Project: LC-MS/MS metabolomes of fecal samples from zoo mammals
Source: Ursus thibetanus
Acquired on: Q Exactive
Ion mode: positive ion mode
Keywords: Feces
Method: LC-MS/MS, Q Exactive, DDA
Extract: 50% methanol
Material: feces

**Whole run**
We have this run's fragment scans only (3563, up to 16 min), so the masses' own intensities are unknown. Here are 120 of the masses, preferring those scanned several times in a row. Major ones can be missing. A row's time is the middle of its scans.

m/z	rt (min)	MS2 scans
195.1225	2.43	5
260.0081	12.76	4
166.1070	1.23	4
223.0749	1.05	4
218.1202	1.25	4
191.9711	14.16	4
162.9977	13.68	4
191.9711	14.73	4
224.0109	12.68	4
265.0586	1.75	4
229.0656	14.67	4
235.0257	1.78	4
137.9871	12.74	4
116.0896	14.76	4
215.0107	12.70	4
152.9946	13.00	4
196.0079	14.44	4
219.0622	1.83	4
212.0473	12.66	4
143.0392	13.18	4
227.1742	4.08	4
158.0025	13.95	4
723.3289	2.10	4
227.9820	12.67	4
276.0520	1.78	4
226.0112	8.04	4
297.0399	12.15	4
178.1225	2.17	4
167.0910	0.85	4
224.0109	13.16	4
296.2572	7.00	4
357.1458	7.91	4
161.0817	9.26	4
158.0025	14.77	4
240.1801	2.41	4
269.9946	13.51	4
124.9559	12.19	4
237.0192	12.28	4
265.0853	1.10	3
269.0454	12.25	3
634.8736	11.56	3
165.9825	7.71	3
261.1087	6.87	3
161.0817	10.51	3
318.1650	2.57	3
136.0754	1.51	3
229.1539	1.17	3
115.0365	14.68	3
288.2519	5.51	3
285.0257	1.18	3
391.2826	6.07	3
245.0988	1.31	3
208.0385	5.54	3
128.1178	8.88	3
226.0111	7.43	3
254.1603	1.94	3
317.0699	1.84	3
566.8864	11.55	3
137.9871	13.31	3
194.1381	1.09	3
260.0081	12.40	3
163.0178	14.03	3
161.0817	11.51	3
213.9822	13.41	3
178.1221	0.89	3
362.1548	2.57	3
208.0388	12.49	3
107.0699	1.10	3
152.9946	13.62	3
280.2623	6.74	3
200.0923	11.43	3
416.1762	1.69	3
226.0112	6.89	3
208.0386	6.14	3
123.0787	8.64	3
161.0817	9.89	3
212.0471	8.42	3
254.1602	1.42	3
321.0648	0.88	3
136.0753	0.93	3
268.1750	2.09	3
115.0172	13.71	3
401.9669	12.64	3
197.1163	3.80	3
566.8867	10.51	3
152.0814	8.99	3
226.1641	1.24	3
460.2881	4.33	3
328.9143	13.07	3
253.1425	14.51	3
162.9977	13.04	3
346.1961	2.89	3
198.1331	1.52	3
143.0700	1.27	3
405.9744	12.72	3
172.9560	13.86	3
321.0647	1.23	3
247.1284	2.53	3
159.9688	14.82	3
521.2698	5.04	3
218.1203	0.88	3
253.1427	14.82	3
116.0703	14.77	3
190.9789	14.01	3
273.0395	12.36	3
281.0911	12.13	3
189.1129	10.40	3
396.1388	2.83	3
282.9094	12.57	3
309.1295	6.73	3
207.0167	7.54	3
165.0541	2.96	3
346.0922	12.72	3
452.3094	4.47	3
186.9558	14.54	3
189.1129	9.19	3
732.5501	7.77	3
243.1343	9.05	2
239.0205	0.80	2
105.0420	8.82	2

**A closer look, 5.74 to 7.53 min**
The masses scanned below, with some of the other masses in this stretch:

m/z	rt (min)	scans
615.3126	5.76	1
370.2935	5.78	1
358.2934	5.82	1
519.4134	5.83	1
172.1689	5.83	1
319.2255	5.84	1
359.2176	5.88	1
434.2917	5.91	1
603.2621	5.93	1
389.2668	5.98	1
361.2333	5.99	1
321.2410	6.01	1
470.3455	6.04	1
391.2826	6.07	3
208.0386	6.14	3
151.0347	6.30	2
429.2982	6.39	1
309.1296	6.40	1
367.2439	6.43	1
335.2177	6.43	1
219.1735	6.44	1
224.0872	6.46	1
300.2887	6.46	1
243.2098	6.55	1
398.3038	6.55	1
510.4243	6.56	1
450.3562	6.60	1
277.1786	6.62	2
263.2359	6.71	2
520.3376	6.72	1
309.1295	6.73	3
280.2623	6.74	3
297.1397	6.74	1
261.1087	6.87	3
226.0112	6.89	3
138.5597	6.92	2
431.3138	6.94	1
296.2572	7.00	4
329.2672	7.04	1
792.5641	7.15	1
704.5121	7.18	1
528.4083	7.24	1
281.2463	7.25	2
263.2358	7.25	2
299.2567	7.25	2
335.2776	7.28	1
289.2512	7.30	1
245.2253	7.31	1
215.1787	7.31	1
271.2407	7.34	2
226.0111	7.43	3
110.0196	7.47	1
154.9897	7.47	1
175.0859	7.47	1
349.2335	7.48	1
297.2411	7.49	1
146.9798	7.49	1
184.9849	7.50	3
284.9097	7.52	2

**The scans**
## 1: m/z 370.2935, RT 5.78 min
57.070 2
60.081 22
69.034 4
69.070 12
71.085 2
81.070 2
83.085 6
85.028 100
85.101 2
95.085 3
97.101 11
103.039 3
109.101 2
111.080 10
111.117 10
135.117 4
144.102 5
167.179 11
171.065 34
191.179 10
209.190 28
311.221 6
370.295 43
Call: CAR 14:1, C21H39NO4, [M+H]+; acylcarnitine by its class-specific fragments.
Fragment ions:
60.081 C3H10N+
69.070 C5H9+
83.085 C6H11+
85.028 C4H5O2+
97.101 C7H13+
111.080 C7H11O+
111.117 C8H15+
144.102 C7H14NO2+
167.179 C12H23+
171.065 C8H11O4+ loss of C13H29N
191.179 C14H23+ loss of C7H17NO4
209.190 C14H25O+ loss of C7H15NO3
311.221 C18H31O4+ loss of C3H9N
370.295 C21H40NO4+ precursor

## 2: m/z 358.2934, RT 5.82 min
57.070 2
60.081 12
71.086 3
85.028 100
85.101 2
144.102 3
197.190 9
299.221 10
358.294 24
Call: Level 3: CAR 13:0 | C20H39NO4 | [M+H]+.
Fragment ions:
60.081 C3H10N+
85.028 C4H5O2+
197.190 C13H25O+ loss of C7H15NO3
299.221 C17H31O4+ loss of C3H9N
358.294 C20H40NO4+ precursor

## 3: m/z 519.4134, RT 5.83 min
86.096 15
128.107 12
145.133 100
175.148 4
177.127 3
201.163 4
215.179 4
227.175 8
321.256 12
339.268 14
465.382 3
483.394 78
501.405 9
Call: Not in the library, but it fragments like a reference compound (CC(CCC(=O)N1CCNCC1)C1CCC2C3C(O)CC4CC(O)CCC4(C)C3CCC12C) offset by +58.0419 = +C3H6O. Ion C31H55N2O4+, neutral C31H54N2O4. The scaffold is a hypothesis.
Fragment ions:
128.107 C7H14NO+
145.133 C7H17N2O+
175.148 C13H19+
177.127 C12H17O+
201.163 C15H21+
215.179 C16H23+
227.175 C12H23N2O2+
483.394 C31H51N2O2+ loss of 2 H2O
501.405 C31H53N2O3+ loss of H2O

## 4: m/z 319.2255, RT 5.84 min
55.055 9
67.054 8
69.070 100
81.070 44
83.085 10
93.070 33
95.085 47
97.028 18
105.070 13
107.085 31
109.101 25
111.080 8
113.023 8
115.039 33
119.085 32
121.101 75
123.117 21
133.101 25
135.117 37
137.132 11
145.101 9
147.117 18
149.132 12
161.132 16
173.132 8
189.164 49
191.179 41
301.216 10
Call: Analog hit: FA 18:3;O | [M+H-H2O]+ | delta +42.0106 | +C2H2O. That gives C20H31O3+. The scaffold is a hypothesis.
Fragment ions:
55.055 C4H7+
67.054 C5H7+
69.070 C5H9+
81.070 C6H9+
83.085 C6H11+
93.070 C7H9+
95.085 C7H11+
97.028 C5H5O2+
105.070 C8H9+
107.085 C8H11+
109.101 C8H13+
111.080 C7H11O+
119.085 C9H11+
121.101 C9H13+ loss of C11H18O3
123.117 C9H15+ loss of C11H16O3
133.101 C10H13+ loss of C10H18O3
135.117 C10H15+ loss of C10H16O3
145.101 C11H13+ loss of C9H18O3
147.117 C11H15+ loss of C9H16O3
149.132 C11H17+ loss of C9H14O3
161.132 C12H17+ loss of C8H14O3

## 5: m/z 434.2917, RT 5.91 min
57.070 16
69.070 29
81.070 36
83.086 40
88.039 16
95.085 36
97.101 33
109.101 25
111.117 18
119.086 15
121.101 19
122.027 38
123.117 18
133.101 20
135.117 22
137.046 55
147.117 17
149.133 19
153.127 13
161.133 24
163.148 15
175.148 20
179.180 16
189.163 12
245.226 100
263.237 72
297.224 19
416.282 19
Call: Precursor loses H2O to 416.282. Fragments with one fitting formula: 163.148 C12H19+, 153.127 C10H17O+, 149.133 C11H17+, 147.117 C11H15+, 137.046 C5H5N4O+, 135.117 C10H15+, 133.101 C10H13+, 123.117 C9H15+, 121.101 C9H13+, 119.086 C9H11+, 111.117 C8H15+, 109.101 C8H13+, 97.101 C7H13+, 95.085 C7H11+, 88.039 C3H6NO2+, 83.086 C6H11+, 81.070 C6H9+, 69.070 C5H9+, 57.070 C4H9+.

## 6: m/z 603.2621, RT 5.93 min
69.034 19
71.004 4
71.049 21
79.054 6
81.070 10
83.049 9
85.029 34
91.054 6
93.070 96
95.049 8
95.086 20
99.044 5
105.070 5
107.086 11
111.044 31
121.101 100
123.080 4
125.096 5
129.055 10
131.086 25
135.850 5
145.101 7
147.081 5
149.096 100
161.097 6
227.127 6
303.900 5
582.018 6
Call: Ion formula C28H43O14+; adduct and structure open.
Fragment ions:
69.034 C4H5O+
71.049 C4H7O+
79.054 C6H7+
81.070 C6H9+
83.049 C5H7O+
85.029 C4H5O2+
91.054 C7H7+
93.070 C7H9+
95.049 C6H7O+
95.086 C7H11+
99.044 C5H7O2+
105.070 C8H9+
107.086 C8H11+
111.044 C6H7O2+
121.101 C9H13+
123.080 C8H11O+
125.096 C8H13O+
129.055 C6H9O3+
131.086 C10H11+
145.101 C11H13+
147.081 C10H11O+
149.096 C10H13O+
161.097 C11H13O+
227.127 C12H19O4+

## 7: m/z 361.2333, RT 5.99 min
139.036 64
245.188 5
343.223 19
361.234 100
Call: C20H34NaO4+; most likely C20H34O4 as [M+Na]+. No structure assigned.
Fragment ions:
139.036 C5H8NaO3+
245.188 C15H26NaO+ loss of C5H8O3
343.223 C20H32NaO3+ loss of H2O
361.234 C20H34NaO4+ precursor

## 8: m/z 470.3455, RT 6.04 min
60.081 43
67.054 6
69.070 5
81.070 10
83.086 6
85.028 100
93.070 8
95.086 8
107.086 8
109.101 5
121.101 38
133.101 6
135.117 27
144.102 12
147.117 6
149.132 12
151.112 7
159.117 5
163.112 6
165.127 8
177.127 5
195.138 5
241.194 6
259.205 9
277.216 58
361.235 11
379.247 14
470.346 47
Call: Lipid: CAR 19:2;O2 (C26H47NO6, [M+H]+).
Fragment ions:
60.081 C3H10N+
67.054 C5H7+
69.070 C5H9+
81.070 C6H9+
83.086 C6H11+
85.028 C4H5O2+
93.070 C7H9+
95.086 C7H11+
107.086 C8H11+
109.101 C8H13+
121.101 C9H13+
133.101 C10H13+
135.117 C10H15+
144.102 C7H14NO2+
147.117 C11H15+
149.132 C11H17+
151.112 C10H15O+
159.117 C12H15+
163.112 C11H15O+
165.127 C11H17O+
177.127 C12H17O+
195.138 C12H19O2+
241.194 C18H25+
277.216 C18H29O2+ loss of C8H19NO4
470.346 C26H48NO6+ precursor

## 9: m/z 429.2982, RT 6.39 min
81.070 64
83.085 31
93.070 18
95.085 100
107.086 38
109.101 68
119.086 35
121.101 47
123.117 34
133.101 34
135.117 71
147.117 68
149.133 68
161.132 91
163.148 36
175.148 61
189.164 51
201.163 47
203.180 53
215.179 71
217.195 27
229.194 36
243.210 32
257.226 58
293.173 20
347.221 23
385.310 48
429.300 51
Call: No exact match. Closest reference: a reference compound, CC(CC(O)C(=O)O)C1CCC2C3C(O)CC4CC(O)CCC4(C)C3CCC12C ([M+H-2H2O]+ 373.2737), shifted by +56.0262 (+C3H4O). Ion formula C27H41O4+. Treat the relationship as a lead only.
Fragment ions:
95.085 C7H11+
107.086 C8H11+
109.101 C8H13+
119.086 C9H11+
121.101 C9H13+
123.117 C9H15+
133.101 C10H13+
135.117 C10H15+
147.117 C11H15+
149.133 C11H17+
161.132 C12H17+
163.148 C12H19+
175.148 C13H19+
189.164 C14H21+
201.163 C15H21+
203.180 C15H23+
215.179 C16H23+
217.195 C16H25+
229.194 C17H25+
243.210 C18H27+ loss of C9H14O4
257.226 C19H29+ loss of C8H12O4
293.173 C17H25O4+ loss of C10H16
347.221 C21H31O4+ loss of C6H10
429.300 C27H41O4+ precursor

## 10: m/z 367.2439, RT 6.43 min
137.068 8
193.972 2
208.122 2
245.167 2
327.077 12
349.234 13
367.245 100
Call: Tentatively bempedoic acid, CC(C)(CCCCCC(O)CCCCCC(C)(C)C(=O)O)C(=O)O or a related isomer (C19H36O5, [M+Na]+).

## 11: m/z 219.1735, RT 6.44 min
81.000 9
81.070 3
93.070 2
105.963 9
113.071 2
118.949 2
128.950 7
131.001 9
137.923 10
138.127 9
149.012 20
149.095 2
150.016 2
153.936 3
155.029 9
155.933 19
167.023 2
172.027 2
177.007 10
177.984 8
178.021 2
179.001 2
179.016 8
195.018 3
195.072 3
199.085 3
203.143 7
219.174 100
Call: Ion formula C15H23O+; adduct and structure open. A better scan would help confirm this.

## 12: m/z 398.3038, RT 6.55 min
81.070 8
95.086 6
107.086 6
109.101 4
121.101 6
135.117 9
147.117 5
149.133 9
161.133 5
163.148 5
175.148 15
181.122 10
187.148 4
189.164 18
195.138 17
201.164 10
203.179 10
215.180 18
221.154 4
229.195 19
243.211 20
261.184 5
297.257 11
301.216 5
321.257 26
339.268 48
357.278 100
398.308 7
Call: Best ion formula, uncertain: C26H40NO2+.
Fragment ions:
81.070 C6H9+
95.086 C7H11+
107.086 C8H11+
109.101 C8H13+
121.101 C9H13+
135.117 C10H15+
147.117 C11H15+
149.133 C11H17+
161.133 C12H17+
163.148 C12H19+
175.148 C13H19+
181.122 C11H17O2+
187.148 C14H19+
189.164 C14H21+
195.138 C12H19O2+
201.164 C15H21+ loss of C11H19NO2
203.179 C15H23+ loss of C11H17NO2
215.180 C16H23+ loss of C10H17NO2
221.154 C14H21O2+ loss of C12H19N
229.195 C17H25+ loss of C9H15NO2
243.211 C18H27+ loss of C8H13NO2
261.184 C17H25O2+ loss of C9H15N
297.257 C22H33+ loss of C4H7NO2
301.216 C20H29O2+ loss of C6H11N
321.257 C24H33+ loss of C2H7NO2
339.268 C24H35O+ loss of C2H5NO
357.278 C24H37O2+ loss of C2H3N
398.308 C26H40NO2+ precursor

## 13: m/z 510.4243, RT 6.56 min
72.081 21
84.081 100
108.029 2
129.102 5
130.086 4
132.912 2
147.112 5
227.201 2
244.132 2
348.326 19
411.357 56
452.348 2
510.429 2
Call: C29H56N3O4+; most likely C29H55N3O4 as [M+H]+. No structure assigned.
Fragment ions:
72.081 C4H10N+
84.081 C5H10N+
129.102 C6H13N2O+
130.086 C6H12NO2+
147.112 C6H15N2O2+
348.326 C23H42NO+ loss of C6H14N2O3
411.357 C24H47N2O3+ loss of C5H9NO
510.429 C29H56N3O4+ precursor
Chance of each structure for C29H55N3O4 [M+H]+:
CCCCCCCCC=CCCCCCCCC(=O)NCCCCC(N)C(=O)NC(C(=O)O)C(C)C (in silico): 0.05
CCCCCCCCC=CCCCCCCCC(=O)NCCCCC(NC(=O)C(N)C(C)C)C(=O)O (in silico): 0.05
CCCCCCCCC=CCCCCCCCC(=O)NC(CCCCN)C(=O)NC(C(=O)O)C(C)C (in silico): 0.03
something else: 0.87

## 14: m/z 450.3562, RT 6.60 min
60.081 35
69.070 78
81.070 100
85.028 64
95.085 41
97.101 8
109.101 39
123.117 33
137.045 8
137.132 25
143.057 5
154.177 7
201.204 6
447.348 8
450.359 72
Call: Ion formula C27H48NO4+; adduct and structure open.
Fragment ions:
60.081 C3H10N+
69.070 C5H9+
81.070 C6H9+
85.028 C4H5O2+
95.085 C7H11+
97.101 C7H13+
109.101 C8H13+
123.117 C9H15+
137.132 C10H17+
450.359 C27H48NO4+ precursor

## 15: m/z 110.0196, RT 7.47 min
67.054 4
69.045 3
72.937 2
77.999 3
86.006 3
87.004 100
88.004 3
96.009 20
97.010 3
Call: Reads as inorganic or metal-containing ion. A better scan would help confirm this.

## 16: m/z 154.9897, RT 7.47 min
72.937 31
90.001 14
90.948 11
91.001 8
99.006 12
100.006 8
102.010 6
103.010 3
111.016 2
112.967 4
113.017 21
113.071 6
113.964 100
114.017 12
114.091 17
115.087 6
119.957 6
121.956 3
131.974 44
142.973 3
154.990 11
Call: Likely iron adduct ion: FeC4H7N2O+.

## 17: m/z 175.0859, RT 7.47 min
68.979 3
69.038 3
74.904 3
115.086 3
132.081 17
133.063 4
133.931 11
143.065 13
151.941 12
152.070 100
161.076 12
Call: Precursor loses HNCO to 132.081. Fragments with one fitting formula: 132.081 C9H10N+.

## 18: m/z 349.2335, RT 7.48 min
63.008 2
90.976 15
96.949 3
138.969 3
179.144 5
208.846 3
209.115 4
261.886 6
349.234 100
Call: Best ion formula, uncertain: C19H34NaO4+. Another ion of the same compound would help confirm this.

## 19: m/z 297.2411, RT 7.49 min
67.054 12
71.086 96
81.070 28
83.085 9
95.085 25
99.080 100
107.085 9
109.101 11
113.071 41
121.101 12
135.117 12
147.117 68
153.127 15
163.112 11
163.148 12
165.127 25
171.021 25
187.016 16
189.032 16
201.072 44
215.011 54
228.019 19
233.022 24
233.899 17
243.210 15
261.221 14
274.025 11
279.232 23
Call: A weak lead: FA 18:2;O, C18H32O3, [M+H]+.
Fragment ions:
67.054 C5H7+
71.086 C5H11+
81.070 C6H9+
83.085 C6H11+
95.085 C7H11+
99.080 C6H11O+ loss of C12H22O2
107.085 C8H11+ loss of C10H22O3
109.101 C8H13+ loss of C10H20O3
121.101 C9H13+ loss of C9H20O3
135.117 C10H15+ loss of C8H18O3
147.117 C11H15+
153.127 C10H17O+ loss of C8H16O2
163.112 C11H15O+
163.148 C12H19+ loss of C6H14O3
165.127 C11H17O+ loss of C7H16O2
243.210 C18H27+ loss of 3 H2O
261.221 C18H29O+ loss of 2 H2O
279.232 C18H31O2+ loss of H2O

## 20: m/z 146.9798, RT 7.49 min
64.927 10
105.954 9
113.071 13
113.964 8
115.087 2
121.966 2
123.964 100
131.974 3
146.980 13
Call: Reads as inorganic or metal-containing ion.

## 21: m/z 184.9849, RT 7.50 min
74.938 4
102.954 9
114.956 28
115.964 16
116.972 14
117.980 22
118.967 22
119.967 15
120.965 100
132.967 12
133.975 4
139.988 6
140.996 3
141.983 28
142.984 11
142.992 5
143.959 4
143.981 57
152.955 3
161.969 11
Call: Reads as inorganic or metal-containing ion.

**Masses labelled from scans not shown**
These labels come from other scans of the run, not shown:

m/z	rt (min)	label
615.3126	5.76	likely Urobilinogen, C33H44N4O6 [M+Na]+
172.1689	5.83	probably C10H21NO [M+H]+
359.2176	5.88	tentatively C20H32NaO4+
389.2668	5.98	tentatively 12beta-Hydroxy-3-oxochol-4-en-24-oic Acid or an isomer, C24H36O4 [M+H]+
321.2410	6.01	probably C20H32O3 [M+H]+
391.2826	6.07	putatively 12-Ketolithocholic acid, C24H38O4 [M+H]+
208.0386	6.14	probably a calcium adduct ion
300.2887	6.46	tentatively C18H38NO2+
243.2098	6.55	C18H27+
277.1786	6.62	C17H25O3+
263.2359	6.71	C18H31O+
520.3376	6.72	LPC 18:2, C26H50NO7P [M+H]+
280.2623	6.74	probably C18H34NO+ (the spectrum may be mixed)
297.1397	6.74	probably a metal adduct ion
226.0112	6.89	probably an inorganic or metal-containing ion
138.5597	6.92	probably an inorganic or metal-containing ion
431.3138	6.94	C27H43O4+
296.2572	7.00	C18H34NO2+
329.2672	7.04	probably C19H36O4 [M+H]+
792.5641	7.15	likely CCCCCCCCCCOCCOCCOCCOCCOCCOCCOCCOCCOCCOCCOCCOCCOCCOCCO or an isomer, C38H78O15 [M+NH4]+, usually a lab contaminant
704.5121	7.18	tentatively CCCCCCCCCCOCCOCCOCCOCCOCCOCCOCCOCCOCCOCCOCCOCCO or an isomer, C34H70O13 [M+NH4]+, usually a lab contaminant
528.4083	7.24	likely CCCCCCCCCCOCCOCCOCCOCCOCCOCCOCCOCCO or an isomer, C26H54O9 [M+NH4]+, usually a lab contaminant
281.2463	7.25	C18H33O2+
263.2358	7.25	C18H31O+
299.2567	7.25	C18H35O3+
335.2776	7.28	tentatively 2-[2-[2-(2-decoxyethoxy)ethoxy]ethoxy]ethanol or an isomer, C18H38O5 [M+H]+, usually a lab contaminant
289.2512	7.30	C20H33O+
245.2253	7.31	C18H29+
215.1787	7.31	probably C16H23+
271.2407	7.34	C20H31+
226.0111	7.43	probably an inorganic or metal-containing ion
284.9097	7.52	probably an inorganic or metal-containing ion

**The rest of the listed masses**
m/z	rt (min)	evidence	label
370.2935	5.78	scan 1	CAR 14:1, C21H39NO4 [M+H]+
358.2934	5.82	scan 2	CAR 13:0, C20H39NO4 [M+H]+
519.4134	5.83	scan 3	C31H55N2O4+
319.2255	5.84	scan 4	C20H31O3+
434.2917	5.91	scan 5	not assigned
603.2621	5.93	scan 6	C28H43O14+
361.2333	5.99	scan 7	probably C20H34O4 [M+Na]+
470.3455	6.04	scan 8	CAR 19:2;O2, C26H47NO6 [M+H]+
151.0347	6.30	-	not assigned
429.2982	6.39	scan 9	C27H41O4+
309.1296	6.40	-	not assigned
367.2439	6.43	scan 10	tentatively bempedoic acid or an isomer, C19H36O5 [M+Na]+
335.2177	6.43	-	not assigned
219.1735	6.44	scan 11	probably C15H23O+
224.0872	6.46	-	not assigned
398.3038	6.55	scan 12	tentatively C26H40NO2+
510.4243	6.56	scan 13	probably C29H55N3O4 [M+H]+
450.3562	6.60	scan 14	C27H48NO4+
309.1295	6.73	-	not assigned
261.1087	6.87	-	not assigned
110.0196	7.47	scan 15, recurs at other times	probably an inorganic or metal-containing ion (perhaps background, or a peak's tail)
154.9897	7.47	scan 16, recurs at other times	probably an iron adduct ion (perhaps background, or a peak's tail)
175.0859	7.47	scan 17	not assigned
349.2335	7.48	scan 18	tentatively C19H34NaO4+
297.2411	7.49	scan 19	tentatively FA 18:2;O, C18H32O3 [M+H]+
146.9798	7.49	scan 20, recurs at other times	probably an inorganic or metal-containing ion (perhaps background, or a peak's tail)
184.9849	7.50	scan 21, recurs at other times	probably an inorganic or metal-containing ion (perhaps background, or a peak's tail)